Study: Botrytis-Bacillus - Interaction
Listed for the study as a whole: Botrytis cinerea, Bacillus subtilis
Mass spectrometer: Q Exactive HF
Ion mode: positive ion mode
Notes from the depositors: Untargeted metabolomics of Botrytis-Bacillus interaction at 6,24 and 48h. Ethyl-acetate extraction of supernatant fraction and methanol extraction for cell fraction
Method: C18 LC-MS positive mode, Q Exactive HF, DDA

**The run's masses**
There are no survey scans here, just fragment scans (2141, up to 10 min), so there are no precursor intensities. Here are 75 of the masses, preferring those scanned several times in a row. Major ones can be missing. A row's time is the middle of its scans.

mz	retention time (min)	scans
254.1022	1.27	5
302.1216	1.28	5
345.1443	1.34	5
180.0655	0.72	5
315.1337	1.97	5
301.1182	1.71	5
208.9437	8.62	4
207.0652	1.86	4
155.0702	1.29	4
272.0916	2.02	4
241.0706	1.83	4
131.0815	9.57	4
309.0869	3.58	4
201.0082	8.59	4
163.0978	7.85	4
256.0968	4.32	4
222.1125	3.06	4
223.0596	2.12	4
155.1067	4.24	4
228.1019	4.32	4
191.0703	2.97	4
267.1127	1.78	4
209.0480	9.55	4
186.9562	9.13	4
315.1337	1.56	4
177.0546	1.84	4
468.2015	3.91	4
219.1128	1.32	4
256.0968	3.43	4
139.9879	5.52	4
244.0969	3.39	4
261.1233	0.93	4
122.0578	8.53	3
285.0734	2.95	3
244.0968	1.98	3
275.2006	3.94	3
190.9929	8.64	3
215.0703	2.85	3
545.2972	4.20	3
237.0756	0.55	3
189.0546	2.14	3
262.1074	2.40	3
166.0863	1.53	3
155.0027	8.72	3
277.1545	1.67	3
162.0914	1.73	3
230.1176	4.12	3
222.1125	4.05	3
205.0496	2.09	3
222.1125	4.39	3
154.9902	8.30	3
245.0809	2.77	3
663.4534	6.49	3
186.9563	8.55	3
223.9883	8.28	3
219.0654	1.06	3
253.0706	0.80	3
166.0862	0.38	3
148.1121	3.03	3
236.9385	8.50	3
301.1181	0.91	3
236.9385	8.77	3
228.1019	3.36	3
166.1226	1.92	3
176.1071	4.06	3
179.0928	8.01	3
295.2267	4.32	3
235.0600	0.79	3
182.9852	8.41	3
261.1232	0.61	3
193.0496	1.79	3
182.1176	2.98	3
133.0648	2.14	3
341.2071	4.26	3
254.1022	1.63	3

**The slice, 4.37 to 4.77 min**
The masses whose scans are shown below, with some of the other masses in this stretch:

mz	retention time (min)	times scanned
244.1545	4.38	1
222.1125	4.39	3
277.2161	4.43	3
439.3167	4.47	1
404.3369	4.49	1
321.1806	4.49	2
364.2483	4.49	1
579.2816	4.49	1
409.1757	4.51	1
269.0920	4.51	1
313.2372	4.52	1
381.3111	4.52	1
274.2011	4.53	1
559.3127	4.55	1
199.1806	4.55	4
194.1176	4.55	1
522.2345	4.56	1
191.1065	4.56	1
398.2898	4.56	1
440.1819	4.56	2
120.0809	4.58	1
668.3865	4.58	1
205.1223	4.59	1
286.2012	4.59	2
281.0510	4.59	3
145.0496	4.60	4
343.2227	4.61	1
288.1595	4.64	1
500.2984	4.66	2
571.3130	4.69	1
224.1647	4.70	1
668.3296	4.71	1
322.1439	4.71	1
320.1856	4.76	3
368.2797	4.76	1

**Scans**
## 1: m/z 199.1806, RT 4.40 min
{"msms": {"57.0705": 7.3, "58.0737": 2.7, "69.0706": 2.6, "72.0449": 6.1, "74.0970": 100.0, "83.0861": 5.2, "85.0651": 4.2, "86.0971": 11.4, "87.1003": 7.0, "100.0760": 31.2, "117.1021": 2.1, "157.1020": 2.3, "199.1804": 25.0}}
C11H23N2O+; most likely C11H22N2O as [M+H]+. No structure assigned. Likely class: Organic carbonic acids and derivatives.
Annotated peaks:
- 199.1804: C11H23N2O+ precursor
- 100.0760: C5H10NO+ (C6H13N lost)
- 86.0971: C5H12N+ (C6H11NO lost)
- 85.0651: C5H9O+ (C6H14N2 lost)
- 83.0861: C6H11+ (C5H12N2O lost)
- 74.0970: C4H12N+ (C7H11NO lost)
- 72.0449: C3H6NO+ (C8H17N lost)
- 57.0705: C4H9+ (C7H14N2O lost)
Candidates for C11H22N2O [M+H]+, with the chance of each:
- 3-cyclohexyl-1,1-diethylurea, CCN(CC)C(=O)NC1CCCCC1 (20%)
- something else (80%)

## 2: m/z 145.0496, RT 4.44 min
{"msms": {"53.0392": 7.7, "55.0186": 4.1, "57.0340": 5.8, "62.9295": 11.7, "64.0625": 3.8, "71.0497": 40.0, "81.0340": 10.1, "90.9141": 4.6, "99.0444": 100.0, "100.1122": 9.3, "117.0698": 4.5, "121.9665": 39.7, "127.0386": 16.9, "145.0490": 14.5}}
Ion formula C6H9O4+; adduct and structure open. Possibly formed in the source.
Annotated peaks:
- 145.0490: C6H9O4+ precursor
- 127.0386: C6H7O3+ (H2O lost)
- 99.0444: C5H7O2+ (CH2O2 lost)
- 81.0340: C5H5O+ (CH2O2 + H2O lost)
- 71.0497: C4H7O+ (C2H2O3 lost)
- 57.0340: C3H5O+ (C3H4O3 lost)
- 55.0186: C3H3O+ (C3H6O3 lost)
- 53.0392: C4H5+ (C2H4O4 lost)

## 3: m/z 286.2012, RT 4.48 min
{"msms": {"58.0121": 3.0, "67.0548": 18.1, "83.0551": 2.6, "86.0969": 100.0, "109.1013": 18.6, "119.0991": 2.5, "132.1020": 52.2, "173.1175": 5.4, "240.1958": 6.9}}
Ion formula C15H28NO4+; adduct and structure open. Likely class: Carboxylic acids and derivatives.
Annotated peaks:
- 240.1958: C14H26NO2+ (CH2O2 lost)
- 173.1175: C9H17O3+ (C6H11NO lost)
- 132.1020: C6H14NO2+ (C9H14O2 lost)
- 109.1013: C8H13+ (C7H15NO4 lost)
- 86.0969: C5H12N+
- 67.0548: C5H7+

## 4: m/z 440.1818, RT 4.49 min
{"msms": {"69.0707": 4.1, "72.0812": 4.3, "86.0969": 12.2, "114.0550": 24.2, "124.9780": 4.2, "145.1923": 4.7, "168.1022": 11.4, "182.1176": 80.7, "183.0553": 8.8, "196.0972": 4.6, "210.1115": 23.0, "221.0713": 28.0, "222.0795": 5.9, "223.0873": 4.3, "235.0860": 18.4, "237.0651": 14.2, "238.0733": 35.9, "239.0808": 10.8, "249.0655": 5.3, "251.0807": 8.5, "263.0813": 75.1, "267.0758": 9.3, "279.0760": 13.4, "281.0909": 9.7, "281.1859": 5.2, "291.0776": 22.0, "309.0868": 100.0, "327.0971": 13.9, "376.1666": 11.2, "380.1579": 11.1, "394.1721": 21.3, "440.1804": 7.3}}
C23H26N3O6+; most likely C23H25N3O6 as [M+H]+. No structure assigned.
Annotated peaks:
- 440.1804: C23H26N3O6+ precursor
- 376.1666: C22H22N3O3+ (CH2O2 + H2O lost)
- 309.0868: C17H13N2O4+ (C6H13NO2 lost)
- 291.0776: C17H11N2O3+ (C6H15NO3 lost)
- 279.0760: C16H11N2O3+ (C7H15NO3 lost)
- 263.0813: C16H11N2O2+ (C7H15NO4 lost)
- 249.0655: C15H9N2O2+ (C8H17NO4 lost)
- 238.0733: C14H10N2O2+•
- 223.0873: C14H11N2O+
- 221.0713: C14H9N2O+
- 196.0972: C10H14NO3+
- 183.0553: C11H7N2O+
- 182.1176: C10H16NO2+
- 168.1022: C9H14NO2+
- 114.0550: C5H8NO2+
- 86.0969: C5H12N+
- 72.0812: C4H10N+
- 69.0707: C5H9+

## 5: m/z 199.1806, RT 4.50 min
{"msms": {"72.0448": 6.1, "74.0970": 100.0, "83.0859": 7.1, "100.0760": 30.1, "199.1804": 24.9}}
C11H23N2O+; most likely C11H22N2O as [M+H]+. No structure assigned. Likely class: Organic carbonic acids and derivatives.
Annotated peaks:
- 199.1804: C11H23N2O+ precursor
- 100.0760: C5H10NO+ (C6H13N lost)
- 83.0859: C6H11+ (C5H12N2O lost)
- 74.0970: C4H12N+ (C7H11NO lost)
- 72.0448: C3H6NO+ (C8H17N lost)
Candidates for C11H22N2O [M+H]+, with the chance of each:
- 3-cyclohexyl-1,1-diethylurea, CCN(CC)C(=O)NC1CCCCC1 (20%)
- something else (80%)

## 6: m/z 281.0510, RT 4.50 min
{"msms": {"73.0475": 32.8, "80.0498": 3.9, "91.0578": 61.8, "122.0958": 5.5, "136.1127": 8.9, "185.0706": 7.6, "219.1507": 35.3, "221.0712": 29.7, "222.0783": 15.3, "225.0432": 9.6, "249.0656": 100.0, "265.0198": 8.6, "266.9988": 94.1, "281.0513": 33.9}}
Likely siloxane background ion. A better scan would help confirm this.

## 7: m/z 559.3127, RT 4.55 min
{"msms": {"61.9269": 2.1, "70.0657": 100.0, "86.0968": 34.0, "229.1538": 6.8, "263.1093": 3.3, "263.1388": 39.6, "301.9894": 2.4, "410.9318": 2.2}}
Best ion formula, uncertain: C29H43N4O7+.
Annotated peaks:
- 263.1388: C14H19N2O3+
- 86.0968: C5H12N+
- 70.0657: C4H8N+

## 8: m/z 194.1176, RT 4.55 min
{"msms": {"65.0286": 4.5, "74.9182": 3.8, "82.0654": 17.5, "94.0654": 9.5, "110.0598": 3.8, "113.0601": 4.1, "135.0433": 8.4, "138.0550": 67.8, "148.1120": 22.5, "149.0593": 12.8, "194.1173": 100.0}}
C11H16NO2+; most likely C11H15NO2 as [M+H]+. No structure assigned.
Annotated peaks:
- 194.1173: C11H16NO2+ precursor
- 149.0593: C9H9O2+ (C2H7N lost)
- 148.1120: C10H14N+ (CH2O2 lost)
- 138.0550: C7H8NO2+ (C4H8 lost)
- 113.0601: C6H9O2+ (C5H7N lost)
- 110.0598: C6H8NO+ (C5H8O lost)
- 94.0654: C6H8N+ (C5H8O2 lost)
- 82.0654: C5H8N+ (C6H8O2 lost)

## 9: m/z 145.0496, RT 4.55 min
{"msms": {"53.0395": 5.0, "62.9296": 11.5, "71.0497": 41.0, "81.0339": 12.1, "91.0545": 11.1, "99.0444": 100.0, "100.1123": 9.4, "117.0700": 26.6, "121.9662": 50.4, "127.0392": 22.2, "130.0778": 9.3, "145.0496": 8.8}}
Ion formula C6H9O4+; adduct and structure open. Possibly formed in the source.
Annotated peaks:
- 145.0496: C6H9O4+ precursor
- 127.0392: C6H7O3+ (H2O lost)
- 99.0444: C5H7O2+ (CH2O2 lost)
- 81.0339: C5H5O+ (CH2O2 + H2O lost)
- 71.0497: C4H7O+ (C2H2O3 lost)
- 53.0395: C4H5+ (C2H4O4 lost)

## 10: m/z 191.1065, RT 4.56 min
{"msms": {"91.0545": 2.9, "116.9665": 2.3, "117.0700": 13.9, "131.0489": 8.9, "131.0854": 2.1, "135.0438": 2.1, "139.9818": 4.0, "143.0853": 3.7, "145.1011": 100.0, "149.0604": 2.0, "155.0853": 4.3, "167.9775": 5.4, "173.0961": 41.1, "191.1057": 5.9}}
Likely Butylphthalide, CCCCC1OC(=O)c2ccccc21 (C12H14O2, [M+H]+). Likely class: Benzofurans.
Annotated peaks:
- 191.1057: C12H15O2+ precursor
- 173.0961: C12H13O+ (H2O lost)
- 155.0853: C12H11+ (2 H2O lost)
- 145.1011: C11H13+ (CH2O2 lost)
- 131.0489: C9H7O+ (C3H8O lost)
- 117.0700: C9H9+ (C3H6O2 lost)
Candidates for C12H14O2 [M+H]+, with the chance of each:
- Butylphthalide, CCCCC1OC(=O)c2ccccc21 (74%)
- something else (26%)

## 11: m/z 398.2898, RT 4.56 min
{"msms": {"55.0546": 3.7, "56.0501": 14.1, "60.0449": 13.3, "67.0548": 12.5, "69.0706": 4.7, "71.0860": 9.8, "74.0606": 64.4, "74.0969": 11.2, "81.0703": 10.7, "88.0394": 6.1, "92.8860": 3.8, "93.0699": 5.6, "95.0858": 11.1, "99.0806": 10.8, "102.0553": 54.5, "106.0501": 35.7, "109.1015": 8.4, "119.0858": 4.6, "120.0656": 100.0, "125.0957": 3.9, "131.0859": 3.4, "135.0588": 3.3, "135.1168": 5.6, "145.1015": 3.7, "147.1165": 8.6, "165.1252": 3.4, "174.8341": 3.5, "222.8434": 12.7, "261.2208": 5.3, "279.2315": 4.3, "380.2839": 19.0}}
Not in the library, but it fragments like FA 14:1 amide of threonine offset by +70.0419 = +C4H6O. So [M+H]+ of C22H39NO5. Treat the relationship as a lead only.
Annotated peaks:
- 279.2315: C18H31O2+ (C4H9NO3 lost)
- 135.1168: C10H15+
- 125.0957: C8H13O+
- 120.0656: C4H10NO3+
- 109.1015: C8H13+
- 106.0501: C3H8NO3+
- 102.0553: C4H8NO2+
- 95.0858: C7H11+
- 93.0699: C7H9+
- 88.0394: C3H6NO2+
- 81.0703: C6H9+
- 74.0606: C3H8NO+
- 69.0706: C5H9+
- 67.0548: C5H7+
- 60.0449: C2H6NO+
- 56.0501: C3H6N+
- 55.0546: C4H7+

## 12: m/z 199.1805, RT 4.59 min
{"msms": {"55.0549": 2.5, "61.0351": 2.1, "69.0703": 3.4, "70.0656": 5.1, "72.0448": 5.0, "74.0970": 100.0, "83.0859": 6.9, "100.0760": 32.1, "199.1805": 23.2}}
C11H23N2O+; most likely C11H22N2O as [M+H]+. No structure assigned. Likely class: Organic carbonic acids and derivatives.
Annotated peaks:
- 199.1805: C11H23N2O+ precursor
- 100.0760: C5H10NO+ (C6H13N lost)
- 83.0859: C6H11+ (C5H12N2O lost)
- 74.0970: C4H12N+ (C7H11NO lost)
- 72.0448: C3H6NO+ (C8H17N lost)
- 70.0656: C4H8N+ (C7H15NO lost)
Candidates for C11H22N2O [M+H]+, with the chance of each:
- 3-cyclohexyl-1,1-diethylurea, CCN(CC)C(=O)NC1CCCCC1 (20%)
- something else (80%)

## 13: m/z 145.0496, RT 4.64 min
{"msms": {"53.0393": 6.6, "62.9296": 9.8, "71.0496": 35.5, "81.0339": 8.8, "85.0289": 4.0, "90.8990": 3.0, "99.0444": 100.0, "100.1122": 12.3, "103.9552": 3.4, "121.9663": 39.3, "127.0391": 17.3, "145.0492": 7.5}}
Ion formula C6H9O4+; adduct and structure open. Possibly formed in the source.
Annotated peaks:
- 145.0492: C6H9O4+ precursor
- 127.0391: C6H7O3+ (H2O lost)
- 99.0444: C5H7O2+ (CH2O2 lost)
- 85.0289: C4H5O2+ (C2H4O2 lost)
- 81.0339: C5H5O+ (CH2O2 + H2O lost)
- 71.0496: C4H7O+ (C2H2O3 lost)
- 53.0393: C4H5+ (C2H4O4 lost)

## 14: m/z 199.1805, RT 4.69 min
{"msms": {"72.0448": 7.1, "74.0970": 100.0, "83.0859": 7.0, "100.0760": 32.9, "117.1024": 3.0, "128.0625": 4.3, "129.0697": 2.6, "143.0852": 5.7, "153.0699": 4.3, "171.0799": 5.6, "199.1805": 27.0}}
C11H23N2O+; most likely C11H22N2O as [M+H]+. No structure assigned. Likely class: Organic carbonic acids and derivatives.
Annotated peaks:
- 199.1805: C11H23N2O+ precursor
- 100.0760: C5H10NO+ (C6H13N lost)
- 83.0859: C6H11+ (C5H12N2O lost)
- 74.0970: C4H12N+ (C7H11NO lost)
- 72.0448: C3H6NO+ (C8H17N lost)
Candidates for C11H22N2O [M+H]+, with the chance of each:
- 3-cyclohexyl-1,1-diethylurea, CCN(CC)C(=O)NC1CCCCC1 (20%)
- something else (80%)

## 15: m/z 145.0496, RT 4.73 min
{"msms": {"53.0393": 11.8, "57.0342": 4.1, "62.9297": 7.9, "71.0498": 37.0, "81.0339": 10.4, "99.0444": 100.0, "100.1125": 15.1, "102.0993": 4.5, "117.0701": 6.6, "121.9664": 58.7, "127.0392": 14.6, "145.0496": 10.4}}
Ion formula C6H9O4+; adduct and structure open. Possibly formed in the source.
Annotated peaks:
- 145.0496: C6H9O4+ precursor
- 127.0392: C6H7O3+ (H2O lost)
- 99.0444: C5H7O2+ (CH2O2 lost)
- 81.0339: C5H5O+ (CH2O2 + H2O lost)
- 71.0498: C4H7O+ (C2H2O3 lost)
- 57.0342: C3H5O+ (C3H4O3 lost)
- 53.0393: C4H5+ (C2H4O4 lost)

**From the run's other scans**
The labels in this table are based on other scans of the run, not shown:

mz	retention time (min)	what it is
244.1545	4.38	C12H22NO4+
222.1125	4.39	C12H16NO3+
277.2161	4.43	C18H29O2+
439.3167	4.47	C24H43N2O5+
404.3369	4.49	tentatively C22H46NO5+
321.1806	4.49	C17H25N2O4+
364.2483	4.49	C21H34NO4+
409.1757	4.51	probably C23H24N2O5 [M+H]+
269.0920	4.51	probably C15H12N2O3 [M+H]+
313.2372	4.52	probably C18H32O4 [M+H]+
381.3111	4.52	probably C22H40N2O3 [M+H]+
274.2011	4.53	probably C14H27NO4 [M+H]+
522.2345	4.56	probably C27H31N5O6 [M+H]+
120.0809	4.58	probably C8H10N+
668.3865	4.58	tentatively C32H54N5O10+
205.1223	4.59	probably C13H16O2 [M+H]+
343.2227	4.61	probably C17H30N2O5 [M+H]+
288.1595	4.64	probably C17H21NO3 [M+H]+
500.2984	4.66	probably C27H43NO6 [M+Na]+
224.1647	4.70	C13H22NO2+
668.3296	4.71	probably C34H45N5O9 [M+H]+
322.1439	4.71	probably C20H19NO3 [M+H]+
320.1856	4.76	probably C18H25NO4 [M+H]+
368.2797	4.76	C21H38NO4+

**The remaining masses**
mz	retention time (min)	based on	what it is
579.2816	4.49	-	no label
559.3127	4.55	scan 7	tentatively C29H43N4O7+
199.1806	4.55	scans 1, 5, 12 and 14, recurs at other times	probably C11H22N2O [M+H]+ (perhaps background, or a peak's tail)
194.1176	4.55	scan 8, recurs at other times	probably C11H15NO2 [M+H]+ (perhaps background, or a peak's tail)
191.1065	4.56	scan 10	likely Butylphthalide, C12H14O2 [M+H]+
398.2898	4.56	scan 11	probably C22H39NO5 [M+H]+
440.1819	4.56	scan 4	probably C23H25N3O6 [M+H]+
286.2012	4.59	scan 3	C15H28NO4+
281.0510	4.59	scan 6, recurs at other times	probably a siloxane background ion (perhaps background, or a peak's tail)
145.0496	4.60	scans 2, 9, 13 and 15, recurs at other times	C6H9O4+ (perhaps background, or a peak's tail)
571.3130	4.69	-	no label